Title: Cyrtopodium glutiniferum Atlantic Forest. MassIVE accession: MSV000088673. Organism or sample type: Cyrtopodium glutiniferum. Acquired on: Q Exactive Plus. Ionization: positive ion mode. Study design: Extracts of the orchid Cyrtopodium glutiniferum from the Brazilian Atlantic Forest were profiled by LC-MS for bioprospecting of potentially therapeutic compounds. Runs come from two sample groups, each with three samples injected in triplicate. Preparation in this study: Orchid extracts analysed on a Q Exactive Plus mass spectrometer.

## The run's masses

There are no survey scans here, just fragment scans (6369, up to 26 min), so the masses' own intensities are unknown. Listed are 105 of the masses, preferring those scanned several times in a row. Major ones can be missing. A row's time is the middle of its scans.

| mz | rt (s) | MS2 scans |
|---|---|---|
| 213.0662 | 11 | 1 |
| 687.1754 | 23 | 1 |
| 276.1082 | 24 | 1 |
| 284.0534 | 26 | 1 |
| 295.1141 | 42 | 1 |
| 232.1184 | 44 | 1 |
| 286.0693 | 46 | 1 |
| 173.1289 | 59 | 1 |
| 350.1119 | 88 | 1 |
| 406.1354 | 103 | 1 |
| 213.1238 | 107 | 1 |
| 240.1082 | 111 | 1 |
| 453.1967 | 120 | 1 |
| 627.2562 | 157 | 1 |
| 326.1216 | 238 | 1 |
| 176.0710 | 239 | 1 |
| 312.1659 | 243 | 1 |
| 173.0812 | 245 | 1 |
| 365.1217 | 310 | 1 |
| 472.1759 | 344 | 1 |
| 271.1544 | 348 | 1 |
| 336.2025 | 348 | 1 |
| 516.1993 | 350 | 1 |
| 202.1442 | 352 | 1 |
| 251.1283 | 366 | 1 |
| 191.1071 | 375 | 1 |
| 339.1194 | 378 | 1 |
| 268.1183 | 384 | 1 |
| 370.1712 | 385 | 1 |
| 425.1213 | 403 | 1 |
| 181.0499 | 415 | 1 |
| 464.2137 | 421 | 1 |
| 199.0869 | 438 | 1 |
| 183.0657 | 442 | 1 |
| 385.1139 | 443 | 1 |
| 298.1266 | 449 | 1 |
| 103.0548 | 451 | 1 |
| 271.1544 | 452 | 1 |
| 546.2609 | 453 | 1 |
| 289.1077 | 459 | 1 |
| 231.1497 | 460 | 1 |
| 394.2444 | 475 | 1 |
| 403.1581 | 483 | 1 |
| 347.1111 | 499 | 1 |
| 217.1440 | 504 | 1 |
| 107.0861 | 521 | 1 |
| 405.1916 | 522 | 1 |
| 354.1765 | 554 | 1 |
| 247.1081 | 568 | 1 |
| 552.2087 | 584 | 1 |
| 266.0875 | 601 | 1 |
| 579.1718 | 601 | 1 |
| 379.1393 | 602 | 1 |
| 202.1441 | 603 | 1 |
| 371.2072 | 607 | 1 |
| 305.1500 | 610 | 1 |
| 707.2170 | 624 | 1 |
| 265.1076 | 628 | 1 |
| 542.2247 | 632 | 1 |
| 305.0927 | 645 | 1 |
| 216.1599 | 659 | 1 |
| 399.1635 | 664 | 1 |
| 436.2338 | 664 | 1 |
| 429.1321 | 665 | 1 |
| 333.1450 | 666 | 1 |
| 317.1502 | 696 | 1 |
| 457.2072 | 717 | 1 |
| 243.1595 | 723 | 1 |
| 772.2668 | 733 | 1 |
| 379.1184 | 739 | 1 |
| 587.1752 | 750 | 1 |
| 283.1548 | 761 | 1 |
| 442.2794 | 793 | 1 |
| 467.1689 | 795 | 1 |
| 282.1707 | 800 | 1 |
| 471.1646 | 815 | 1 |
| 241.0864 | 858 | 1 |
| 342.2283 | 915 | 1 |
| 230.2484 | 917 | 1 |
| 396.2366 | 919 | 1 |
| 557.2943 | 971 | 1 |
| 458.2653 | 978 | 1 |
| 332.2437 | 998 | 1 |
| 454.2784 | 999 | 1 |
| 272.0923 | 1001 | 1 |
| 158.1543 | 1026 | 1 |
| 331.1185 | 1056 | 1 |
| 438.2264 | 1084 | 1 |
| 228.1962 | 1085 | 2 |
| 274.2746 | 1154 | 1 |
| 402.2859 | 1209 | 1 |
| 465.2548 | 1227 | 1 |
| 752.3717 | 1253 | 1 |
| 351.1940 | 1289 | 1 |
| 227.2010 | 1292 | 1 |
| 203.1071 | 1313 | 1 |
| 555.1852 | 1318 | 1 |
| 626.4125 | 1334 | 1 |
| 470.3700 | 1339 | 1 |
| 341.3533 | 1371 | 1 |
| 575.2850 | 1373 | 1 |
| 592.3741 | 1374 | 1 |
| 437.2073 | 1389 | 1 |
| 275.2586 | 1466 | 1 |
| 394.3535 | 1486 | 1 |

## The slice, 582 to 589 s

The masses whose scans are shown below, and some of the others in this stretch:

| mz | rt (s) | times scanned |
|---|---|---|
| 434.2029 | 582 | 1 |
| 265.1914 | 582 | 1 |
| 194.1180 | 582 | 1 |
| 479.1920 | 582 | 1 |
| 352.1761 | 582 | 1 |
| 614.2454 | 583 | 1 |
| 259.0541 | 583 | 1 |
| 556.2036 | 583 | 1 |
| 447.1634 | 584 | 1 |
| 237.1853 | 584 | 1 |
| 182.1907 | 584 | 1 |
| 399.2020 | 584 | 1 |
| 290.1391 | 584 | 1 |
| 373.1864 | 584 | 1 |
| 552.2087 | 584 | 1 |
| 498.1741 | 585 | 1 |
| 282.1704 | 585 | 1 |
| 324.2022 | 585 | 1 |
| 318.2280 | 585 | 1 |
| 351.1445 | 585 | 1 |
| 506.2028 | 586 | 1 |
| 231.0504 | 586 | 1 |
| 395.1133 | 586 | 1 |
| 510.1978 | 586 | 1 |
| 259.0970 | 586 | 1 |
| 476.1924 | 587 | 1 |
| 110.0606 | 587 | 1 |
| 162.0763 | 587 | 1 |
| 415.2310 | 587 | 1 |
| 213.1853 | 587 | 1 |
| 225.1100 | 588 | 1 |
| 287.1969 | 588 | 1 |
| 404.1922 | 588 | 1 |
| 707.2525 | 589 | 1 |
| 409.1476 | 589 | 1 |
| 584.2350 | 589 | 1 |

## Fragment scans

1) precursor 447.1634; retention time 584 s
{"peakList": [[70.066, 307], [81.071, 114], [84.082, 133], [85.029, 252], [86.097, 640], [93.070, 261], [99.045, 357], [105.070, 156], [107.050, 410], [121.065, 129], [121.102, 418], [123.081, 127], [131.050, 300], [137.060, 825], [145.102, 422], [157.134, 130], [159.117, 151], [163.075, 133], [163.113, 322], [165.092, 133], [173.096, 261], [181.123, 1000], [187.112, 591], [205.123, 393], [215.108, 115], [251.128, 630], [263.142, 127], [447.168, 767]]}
Fragments with one fitting formula: 163.113 C11H15O+, 159.117 C12H15+, 145.102 C11H13+, 131.050 C9H7O+, 123.081 C8H11O+, 121.102 C9H13+, 121.065 C8H9O+, 107.050 C7H7O+, 105.070 C8H9+, 99.045 C5H7O2+, 93.070 C7H9+, 86.097 C5H12N+, 85.029 C4H5O2+, 84.082 C5H10N+, 81.071 C6H9+, 70.066 C4H8N+.

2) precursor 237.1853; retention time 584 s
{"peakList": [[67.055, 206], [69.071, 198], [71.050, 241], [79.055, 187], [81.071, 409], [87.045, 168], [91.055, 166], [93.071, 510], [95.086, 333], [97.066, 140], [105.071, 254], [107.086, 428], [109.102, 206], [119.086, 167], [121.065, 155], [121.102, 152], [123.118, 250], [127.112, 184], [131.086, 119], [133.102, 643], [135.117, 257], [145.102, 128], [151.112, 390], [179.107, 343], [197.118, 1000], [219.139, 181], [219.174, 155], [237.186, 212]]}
Ion C15H25O2+, likely [M+H]+ of C15H24O2; structure open.
Fragment ions: 67.055 C5H7+; 69.071 C5H9+; 71.050 C4H7O+; 79.055 C6H7+; 81.071 C6H9+; 87.045 C4H7O2+; 91.055 C7H7+; 93.071 C7H9+; 95.086 C7H11+; 97.066 C6H9O+; 105.071 C8H9+; 107.086 C8H11+; 109.102 C8H13+; 119.086 C9H11+; 121.065 C8H9O+; 121.102 C9H13+; 123.118 C9H15+; 127.112 C8H15O+; 133.102 C10H13+; 135.117 C10H15+; 151.112 C10H15O+ (loss of C5H10O); 179.107 C11H15O2+ (loss of C4H10); 237.186 C15H25O2+ (precursor)

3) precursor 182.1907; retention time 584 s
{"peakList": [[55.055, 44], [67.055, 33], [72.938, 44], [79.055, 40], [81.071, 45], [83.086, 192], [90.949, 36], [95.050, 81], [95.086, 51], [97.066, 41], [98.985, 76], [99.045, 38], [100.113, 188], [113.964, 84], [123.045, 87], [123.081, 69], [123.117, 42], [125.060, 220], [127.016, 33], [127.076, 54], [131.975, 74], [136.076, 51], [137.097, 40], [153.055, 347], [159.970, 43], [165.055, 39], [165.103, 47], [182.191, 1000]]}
Ion formula C12H24N+; adduct and structure open.

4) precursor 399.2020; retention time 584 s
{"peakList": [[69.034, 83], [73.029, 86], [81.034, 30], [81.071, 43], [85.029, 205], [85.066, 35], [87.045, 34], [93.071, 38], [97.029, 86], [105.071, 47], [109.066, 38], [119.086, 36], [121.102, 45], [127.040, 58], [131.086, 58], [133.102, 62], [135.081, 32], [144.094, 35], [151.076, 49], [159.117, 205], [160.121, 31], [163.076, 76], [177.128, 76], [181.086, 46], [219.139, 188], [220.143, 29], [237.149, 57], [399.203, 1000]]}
Neutral losses: C6H10O5 to 237.149, C6H12O6 to 219.139. Fragments with one fitting formula: 159.117 C12H15+, 135.081 C9H11O+, 133.102 C10H13+, 131.086 C10H11+, 127.040 C6H7O3+, 121.102 C9H13+, 119.086 C9H11+, 109.066 C7H9O+, 105.071 C8H9+, 97.029 C5H5O2+, 93.071 C7H9+, 87.045 C4H7O2+, 85.066 C5H9O+, 85.029 C4H5O2+, 81.071 C6H9+, 81.034 C5H5O+.

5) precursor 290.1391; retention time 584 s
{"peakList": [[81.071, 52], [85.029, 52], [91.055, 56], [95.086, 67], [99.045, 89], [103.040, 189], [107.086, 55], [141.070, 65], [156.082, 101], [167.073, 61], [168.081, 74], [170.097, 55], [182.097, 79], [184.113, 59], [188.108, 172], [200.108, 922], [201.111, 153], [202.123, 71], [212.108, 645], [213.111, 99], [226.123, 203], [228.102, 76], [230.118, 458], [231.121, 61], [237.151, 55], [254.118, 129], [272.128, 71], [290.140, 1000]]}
Ion formula C16H20NO4+; adduct and structure open.
Fragment ions: 81.071 C6H9+; 85.029 C4H5O2+; 91.055 C7H7+; 95.086 C7H11+; 99.045 C5H7O2+; 103.040 C4H7O3+; 107.086 C8H11+; 141.070 C11H9+; 156.082 C11H10N+; 168.081 C12H10N+; 170.097 C12H12N+; 182.097 C13H12N+; 184.113 C13H14N+; 188.108 C12H14NO+; 200.108 C13H14NO+ (loss of C3H6O3); 202.123 C13H16NO+ (loss of C3H4O3); 212.108 C14H14NO+ (loss of C2H6O3); 226.123 C15H16NO+ (loss of CH2O2 + H2O); 228.102 C14H14NO2+ (loss of C2H6O2); 230.118 C14H16NO2+ (loss of C2H4O2); 254.118 C16H16NO2+ (loss of 2 H2O); 290.140 C16H20NO4+ (precursor)

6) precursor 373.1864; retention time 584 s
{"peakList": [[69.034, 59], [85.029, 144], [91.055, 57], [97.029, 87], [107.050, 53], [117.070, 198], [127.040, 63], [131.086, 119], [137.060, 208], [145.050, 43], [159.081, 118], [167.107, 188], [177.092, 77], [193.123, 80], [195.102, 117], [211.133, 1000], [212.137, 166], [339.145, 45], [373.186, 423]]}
Ion C18H29O8+, likely [M+H]+ of C18H28O8; structure open.
Fragment ions: 69.034 C4H5O+; 85.029 C4H5O2+; 91.055 C7H7+; 97.029 C5H5O2+; 107.050 C7H7O+; 117.070 C9H9+; 127.040 C6H7O3+; 131.086 C10H11+; 137.060 C8H9O2+; 145.050 C6H9O4+; 159.081 C11H11O+; 167.107 C10H15O2+; 177.092 C11H13O2+; 193.123 C12H17O2+; 195.102 C11H15O3+; 211.133 C12H19O3+; 339.145 C17H23O7+; 373.186 C18H29O8+ (precursor)

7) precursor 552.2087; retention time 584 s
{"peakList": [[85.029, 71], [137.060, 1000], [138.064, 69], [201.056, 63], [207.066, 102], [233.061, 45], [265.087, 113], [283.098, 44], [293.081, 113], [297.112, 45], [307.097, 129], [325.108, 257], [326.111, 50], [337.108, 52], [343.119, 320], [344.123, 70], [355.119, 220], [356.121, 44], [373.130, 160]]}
Tentatively Aegineoside, COc1cc(C2Oc3c(OC)cc(C=CC(=O)O)cc3C2CO)ccc1OC1OC(CO)C(O)C(O)C1O or a related isomer (C26H30O12, [M+NH4]+). Likely class: 2-arylbenzofuran flavonoids.
Fragment ions: 85.029 C4H5O2+; 137.060 C8H9O2+; 201.056 C12H9O3+; 207.066 C11H11O4+; 233.061 C16H9O2+; 265.087 C17H13O3+; 283.098 C17H15O4+; 325.108 C19H17O5+; 343.119 C19H19O6+; 355.119 C20H19O6+; 373.130 C20H21O7+

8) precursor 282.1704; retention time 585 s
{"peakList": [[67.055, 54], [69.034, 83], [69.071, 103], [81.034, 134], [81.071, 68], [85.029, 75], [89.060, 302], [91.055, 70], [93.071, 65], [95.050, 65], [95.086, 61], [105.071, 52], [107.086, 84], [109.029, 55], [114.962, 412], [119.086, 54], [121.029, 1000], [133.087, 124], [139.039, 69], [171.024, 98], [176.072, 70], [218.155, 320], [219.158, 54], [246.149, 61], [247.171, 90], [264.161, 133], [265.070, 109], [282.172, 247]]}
Ion C15H24NO4+, likely [M+H]+ of C15H23NO4; structure open.
Fragment ions: 67.055 C5H7+; 69.034 C4H5O+; 69.071 C5H9+; 81.034 C5H5O+; 81.071 C6H9+; 85.029 C4H5O2+; 91.055 C7H7+; 93.071 C7H9+; 95.050 C6H7O+; 95.086 C7H11+; 105.071 C8H9+; 107.086 C8H11+; 109.029 C6H5O2+; 119.086 C9H11+; 121.029 C7H5O2+; 139.039 C7H7O3+; 218.155 C14H20NO+ (loss of CH2O2 + H2O); 246.149 C15H20NO2+ (loss of 2 H2O); 264.161 C15H22NO3+ (loss of H2O); 282.172 C15H24NO4+ (precursor)
Ranked candidates for C15H23NO4 [M+H]+: Cycloheximide, CC1CC(C)C(=O)C(C(O)CC2CC(=O)NC(=O)C2)C1 0.06; Myxofacycline C, CC(C)CCCCC(=O)c1cc(CCCC(=O)O)no1 0.04; not listed 0.90

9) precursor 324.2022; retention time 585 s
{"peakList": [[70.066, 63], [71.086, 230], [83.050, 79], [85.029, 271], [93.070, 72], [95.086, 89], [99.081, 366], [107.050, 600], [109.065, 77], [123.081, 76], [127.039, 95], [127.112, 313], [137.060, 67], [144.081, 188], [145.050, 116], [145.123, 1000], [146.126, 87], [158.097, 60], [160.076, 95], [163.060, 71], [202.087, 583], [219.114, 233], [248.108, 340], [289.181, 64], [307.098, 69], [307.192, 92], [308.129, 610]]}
Best ion formula, uncertain: C14H30NO7+. This ion alone may not settle the call.
Fragment ions: 70.066 C4H8N+; 71.086 C5H11+; 83.050 C5H7O+; 85.029 C4H5O2+; 93.070 C7H9+; 95.086 C7H11+; 99.081 C6H11O+; 107.050 C7H7O+; 109.065 C7H9O+; 123.081 C8H11O+; 127.039 C6H7O3+; 127.112 C8H15O+; 137.060 C8H9O2+; 144.081 C10H10N+; 145.050 C6H9O4+; 145.123 C8H17O2+; 158.097 C11H12N+; 160.076 C10H10NO+; 163.060 C6H11O5+

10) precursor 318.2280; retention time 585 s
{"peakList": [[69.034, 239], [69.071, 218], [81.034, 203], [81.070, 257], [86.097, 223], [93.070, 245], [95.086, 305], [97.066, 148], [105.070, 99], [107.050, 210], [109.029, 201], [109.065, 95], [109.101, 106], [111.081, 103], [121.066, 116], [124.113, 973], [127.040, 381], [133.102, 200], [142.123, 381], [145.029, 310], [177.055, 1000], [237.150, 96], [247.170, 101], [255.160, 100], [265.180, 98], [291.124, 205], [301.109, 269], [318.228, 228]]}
Best ion formula, uncertain: C16H32NO5+. This scan alone may not settle the call.
Fragment ions: 69.034 C4H5O+; 69.071 C5H9+; 81.034 C5H5O+; 81.070 C6H9+; 93.070 C7H9+; 95.086 C7H11+; 97.066 C6H9O+; 105.070 C8H9+; 107.050 C7H7O+; 109.029 C6H5O2+; 109.065 C7H9O+; 109.101 C8H13+; 111.081 C7H11O+; 121.066 C8H9O+; 127.040 C6H7O3+; 133.102 C10H13+; 237.150 C14H21O3+; 255.160 C14H23O4+; 265.180 C16H25O3+ (loss of 2 H2O + NH3); 318.228 C16H32NO5+ (precursor)

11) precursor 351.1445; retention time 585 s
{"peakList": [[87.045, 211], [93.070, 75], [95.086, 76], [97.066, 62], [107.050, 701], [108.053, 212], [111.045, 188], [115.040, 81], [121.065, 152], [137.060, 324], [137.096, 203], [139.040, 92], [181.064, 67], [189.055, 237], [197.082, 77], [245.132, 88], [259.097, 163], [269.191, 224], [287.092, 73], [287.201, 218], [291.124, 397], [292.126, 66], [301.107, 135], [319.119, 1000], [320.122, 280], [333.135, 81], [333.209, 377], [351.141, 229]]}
Ion C18H23O7+, likely [M+H]+ of C18H22O7; structure open.
Fragment ions: 87.045 C4H7O2+; 93.070 C7H9+; 95.086 C7H11+; 97.066 C6H9O+; 107.050 C7H7O+; 111.045 C6H7O2+; 115.040 C5H7O3+; 121.065 C8H9O+; 137.060 C8H9O2+; 137.096 C9H13O+; 139.040 C7H7O3+; 189.055 C11H9O3+; 197.082 C10H13O4+; 291.124 C16H19O5+ (loss of C2H4O2); 319.119 C17H19O6+ (loss of CH4O); 333.135 C18H21O6+ (loss of H2O)

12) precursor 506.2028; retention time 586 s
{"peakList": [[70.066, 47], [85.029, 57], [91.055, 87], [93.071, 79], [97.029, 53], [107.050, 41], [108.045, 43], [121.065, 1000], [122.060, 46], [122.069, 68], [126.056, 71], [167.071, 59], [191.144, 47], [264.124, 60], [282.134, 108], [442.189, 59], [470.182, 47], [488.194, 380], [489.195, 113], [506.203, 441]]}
Ion formula C25H32NO10+; adduct and structure open.
Fragment ions: 70.066 C4H8N+; 85.029 C4H5O2+; 91.055 C7H7+; 93.071 C7H9+; 97.029 C5H5O2+; 107.050 C7H7O+; 108.045 C6H6NO+; 121.065 C8H9O+; 122.060 C7H8NO+; 126.056 C6H8NO2+; 167.071 C9H11O3+; 191.144 C13H19O+; 264.124 C14H18NO4+; 442.189 C24H28NO7+ (loss of CH2O2 + H2O); 488.194 C25H30NO9+ (loss of H2O); 506.203 C25H32NO10+ (precursor)

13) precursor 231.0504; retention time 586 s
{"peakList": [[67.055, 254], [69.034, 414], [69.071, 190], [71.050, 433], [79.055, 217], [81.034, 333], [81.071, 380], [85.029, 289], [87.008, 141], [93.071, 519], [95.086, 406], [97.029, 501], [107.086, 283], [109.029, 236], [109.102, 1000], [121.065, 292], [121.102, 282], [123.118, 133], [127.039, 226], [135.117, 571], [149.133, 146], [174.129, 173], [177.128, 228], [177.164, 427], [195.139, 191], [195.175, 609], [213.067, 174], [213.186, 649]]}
Best ion formula, uncertain: C9H11O7+. The call may need more than this one scan.
Fragment ions: 67.055 C5H7+; 69.034 C4H5O+; 69.071 C5H9+; 71.050 C4H7O+; 79.055 C6H7+; 81.034 C5H5O+; 81.071 C6H9+; 85.029 C4H5O2+; 87.008 C3H3O3+; 97.029 C5H5O2+; 109.029 C6H5O2+; 127.039 C6H7O3+
Ranked candidates: O=C(O)CC(=O)OCC1OC(O)C(O)C(O)C1O as [M+H-2H2O]+ 0.17; O=C(O)CC(=O)OC1C(O)C(O)OC(CO)C1O as [M+H-2H2O]+ 0.05; O=C1CC(=O)OC2C(O)C(O)OC(CO1)C2O as [M+H-H2O]+ 0.04; not listed 0.74

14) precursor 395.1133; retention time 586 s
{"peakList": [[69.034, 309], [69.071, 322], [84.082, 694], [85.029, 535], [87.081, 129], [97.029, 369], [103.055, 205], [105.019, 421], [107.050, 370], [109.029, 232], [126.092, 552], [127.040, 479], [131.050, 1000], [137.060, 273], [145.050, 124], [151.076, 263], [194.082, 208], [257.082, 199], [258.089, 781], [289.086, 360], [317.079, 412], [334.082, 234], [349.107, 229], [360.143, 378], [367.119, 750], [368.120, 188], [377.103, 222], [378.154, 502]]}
Ranked ion formulas (unconfirmed): C14H23N2O9S+ 0.43. Neutral losses: H2O to 377.103, CO to 367.119. Fragments with one fitting formula: 151.076 C9H11O2+, 127.040 C6H7O3+, 126.092 C7H12NO+, 109.029 C6H5O2+, 107.050 C7H7O+, 105.019 C3H5O4+, 103.055 C8H7+, 97.029 C5H5O2+, 87.081 C5H11O+, 85.029 C4H5O2+, 84.082 C5H10N+, 69.071 C5H9+, 69.034 C4H5O+.

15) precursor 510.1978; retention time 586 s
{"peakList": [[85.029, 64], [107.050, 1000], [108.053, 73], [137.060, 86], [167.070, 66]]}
Best ion formula, uncertain: C24H32NO11+.
Fragment ions: 85.029 C4H5O2+; 107.050 C7H7O+; 137.060 C8H9O2+; 167.070 C9H11O3+

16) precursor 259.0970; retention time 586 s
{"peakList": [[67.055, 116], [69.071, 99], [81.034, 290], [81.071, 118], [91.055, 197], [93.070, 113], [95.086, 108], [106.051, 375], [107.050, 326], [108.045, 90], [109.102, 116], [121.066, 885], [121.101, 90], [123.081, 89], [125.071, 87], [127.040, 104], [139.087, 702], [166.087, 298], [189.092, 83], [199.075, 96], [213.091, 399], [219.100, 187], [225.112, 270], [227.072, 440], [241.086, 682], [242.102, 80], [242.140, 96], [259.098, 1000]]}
Ion C15H15O4+, likely [M+H]+ of C15H14O4; structure open.

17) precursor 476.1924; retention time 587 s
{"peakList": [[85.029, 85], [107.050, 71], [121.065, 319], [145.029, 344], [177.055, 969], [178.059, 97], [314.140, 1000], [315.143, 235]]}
Ion C24H30NO9+, likely [M+H]+ of C24H29NO9; structure open. Likely class: Organooxygen compounds.
Fragment ions: 85.029 C4H5O2+; 107.050 C7H7O+; 121.065 C8H9O+; 145.029 C9H5O2+; 177.055 C10H9O3+; 314.140 C18H20NO4+
Ranked candidates for C24H29NO9 [M+H]+: COc1cc(C=CC(=O)NCCc2ccc(O)cc2)ccc1OC1OC(CO)C(O)C(O)C1O 0.47; N-feruloyl tyramine-4-O-glucoside, COc1cc(C=CC(=O)NCCc2ccc(OC3OC(CO)C(O)C(O)C3O)cc2)ccc1O 0.30; not listed 0.23

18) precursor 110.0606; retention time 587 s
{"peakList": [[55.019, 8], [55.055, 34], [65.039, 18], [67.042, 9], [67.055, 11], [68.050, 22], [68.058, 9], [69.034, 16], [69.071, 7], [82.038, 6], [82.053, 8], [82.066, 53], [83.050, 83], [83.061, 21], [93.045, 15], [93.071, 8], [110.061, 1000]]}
Ion formula C6H8NO+; adduct and structure open.
Fragment ions: 55.019 C3H3O+ (loss of C3H5N); 55.055 C4H7+ (loss of C2HNO); 65.039 C5H5+ (loss of CH3NO); 67.055 C5H7+ (loss of HNCO); 68.050 C4H6N+ (loss of C2H2O); 69.034 C4H5O+ (loss of C2H3N); 82.066 C5H8N+ (loss of CO); 83.050 C5H7O+ (loss of HCN); 110.061 C6H8NO+ (precursor)

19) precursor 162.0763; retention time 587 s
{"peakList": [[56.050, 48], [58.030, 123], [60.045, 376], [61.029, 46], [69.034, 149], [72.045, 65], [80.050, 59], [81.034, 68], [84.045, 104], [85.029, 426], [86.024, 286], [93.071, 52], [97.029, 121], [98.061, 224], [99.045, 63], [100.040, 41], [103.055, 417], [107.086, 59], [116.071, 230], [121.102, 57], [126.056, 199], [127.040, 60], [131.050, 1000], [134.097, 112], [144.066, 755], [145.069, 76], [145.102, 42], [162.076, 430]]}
Ion formula C6H12NO4+; adduct and structure open.
Fragment ions: 56.050 C3H6N+; 58.030 C2H4NO+; 60.045 C2H6NO+; 61.029 C2H5O2+; 69.034 C4H5O+ (loss of C2H7NO3); 72.045 C3H6NO+ (loss of C3H6O3); 80.050 C5H6N+; 81.034 C5H5O+; 84.045 C4H6NO+ (loss of C2H6O3); 85.029 C4H5O2+ (loss of C2H7NO2); 86.024 C3H4NO2+ (loss of C3H8O2); 97.029 C5H5O2+; 98.061 C5H8NO+ (loss of CH2O2 + H2O); 99.045 C5H7O2+ (loss of CH5NO2); 100.040 C4H6NO2+ (loss of C2H6O2); 116.071 C5H10NO2+ (loss of CH2O2); 126.056 C6H8NO2+ (loss of 2 H2O); 127.040 C6H7O3+ (loss of H2O + NH3); 144.066 C6H10NO3+ (loss of H2O); 162.076 C6H12NO4+ (precursor)
Ranked candidates: 2-amino-3,4,5,6-tetrahydroxyhexanal, NC(C=O)C(O)C(O)C(O)CO as [M+H-H2O]+ 0.11; Glucosamine, NC1C(O)OC(CO)C(O)C1O as [M+H-H2O]+ 0.05; 3-amino-2,3-dideoxy-scyllo-inosose, NC1CC(=O)C(O)C(O)C1O as [M+H]+ 0.03; not listed 0.81

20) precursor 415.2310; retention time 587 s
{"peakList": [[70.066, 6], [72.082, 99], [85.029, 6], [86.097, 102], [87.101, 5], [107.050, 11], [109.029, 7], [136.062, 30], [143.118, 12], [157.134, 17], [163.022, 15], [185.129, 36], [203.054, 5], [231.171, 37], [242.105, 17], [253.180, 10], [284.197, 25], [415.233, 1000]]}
Fragments with one fitting formula: 157.134 C8H17N2O+, 143.118 C7H15N2O+, 136.062 C5H6N5+, 109.029 C6H5O2+, 107.050 C7H7O+, 86.097 C5H12N+, 85.029 C4H5O2+.

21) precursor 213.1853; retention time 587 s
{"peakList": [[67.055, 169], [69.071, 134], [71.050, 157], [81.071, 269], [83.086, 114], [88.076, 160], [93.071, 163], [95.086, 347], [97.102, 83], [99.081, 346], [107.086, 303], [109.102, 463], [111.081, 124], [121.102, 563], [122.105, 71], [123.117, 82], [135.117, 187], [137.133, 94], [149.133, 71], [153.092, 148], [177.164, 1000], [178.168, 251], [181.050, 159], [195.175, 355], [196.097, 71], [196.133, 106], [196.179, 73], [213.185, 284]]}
Ion C13H25O2+, likely [M+H]+ of C13H24O2; structure open.
Fragment ions: 67.055 C5H7+; 69.071 C5H9+; 71.050 C4H7O+; 81.071 C6H9+; 83.086 C6H11+; 93.071 C7H9+; 95.086 C7H11+; 97.102 C7H13+; 99.081 C6H11O+; 107.086 C8H11+; 109.102 C8H13+; 111.081 C7H11O+; 123.117 C9H15+ (loss of C4H10O2); 135.117 C10H15+; 137.133 C10H17+ (loss of C3H8O2); 149.133 C11H17+; 177.164 C13H21+ (loss of 2 H2O); 195.175 C13H23O+ (loss of H2O); 213.185 C13H25O2+ (precursor)

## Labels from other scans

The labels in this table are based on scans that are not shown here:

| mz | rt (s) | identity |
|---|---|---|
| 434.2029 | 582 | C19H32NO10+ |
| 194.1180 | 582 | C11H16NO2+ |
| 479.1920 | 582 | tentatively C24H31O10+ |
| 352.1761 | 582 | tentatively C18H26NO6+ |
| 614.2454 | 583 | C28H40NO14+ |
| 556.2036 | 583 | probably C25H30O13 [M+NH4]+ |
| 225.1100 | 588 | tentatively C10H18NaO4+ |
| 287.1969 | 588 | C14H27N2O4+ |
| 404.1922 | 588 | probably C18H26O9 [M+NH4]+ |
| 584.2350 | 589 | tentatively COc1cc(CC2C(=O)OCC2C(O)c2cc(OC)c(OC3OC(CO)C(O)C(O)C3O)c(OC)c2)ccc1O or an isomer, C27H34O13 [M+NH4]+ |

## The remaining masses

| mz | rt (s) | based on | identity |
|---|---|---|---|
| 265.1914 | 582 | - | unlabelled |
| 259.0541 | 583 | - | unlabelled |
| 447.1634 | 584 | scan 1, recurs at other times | unlabelled (perhaps background, or a peak's tail) |
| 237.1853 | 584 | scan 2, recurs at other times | probably C15H24O2 [M+H]+ (perhaps background, or a peak's tail) |
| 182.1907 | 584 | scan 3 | probably C12H24N+ |
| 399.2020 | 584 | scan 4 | unlabelled |
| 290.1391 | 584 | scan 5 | C16H20NO4+ |
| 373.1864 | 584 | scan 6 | probably C18H28O8 [M+H]+ |
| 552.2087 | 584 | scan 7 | tentatively Aegineoside or an isomer, C26H30O12 [M+NH4]+ |
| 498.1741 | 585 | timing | probably [M+Na]+ of the molecule that gives 476.1924 (C24H29NO9) |
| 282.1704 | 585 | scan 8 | probably C15H23NO4 [M+H]+ |
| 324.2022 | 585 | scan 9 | tentatively C14H30NO7+ |
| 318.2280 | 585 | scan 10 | tentatively C16H32NO5+ |
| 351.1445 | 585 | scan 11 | probably C18H22O7 [M+H]+ |
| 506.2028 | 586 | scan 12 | C25H32NO10+ |
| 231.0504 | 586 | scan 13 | tentatively C9H11O7+ |
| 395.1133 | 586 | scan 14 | unlabelled |
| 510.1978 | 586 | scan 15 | tentatively C24H32NO11+ |
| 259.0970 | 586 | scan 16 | probably C15H14O4 [M+H]+ |
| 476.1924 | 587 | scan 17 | probably C24H29NO9 [M+H]+ |
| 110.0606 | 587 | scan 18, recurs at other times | C6H8NO+ (perhaps background, or a peak's tail) |
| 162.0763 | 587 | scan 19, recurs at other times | C6H12NO4+ (perhaps background, or a peak's tail) |
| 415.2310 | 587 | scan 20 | unlabelled |
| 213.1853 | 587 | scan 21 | probably C13H24O2 [M+H]+ |
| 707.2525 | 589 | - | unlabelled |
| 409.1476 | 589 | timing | probably [M+Na]+ of the molecule that gives 404.1922 (C18H26O9) |

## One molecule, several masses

- At 587 s, 2 masses probably come from one molecule, C24H29NO9: 476.1924 [M+H]+ and 498.1741 [M+Na]+.
- At 588 s, 2 masses probably come from one molecule, C18H26O9: 404.1922 [M+NH4]+ and 409.1476 [M+Na]+.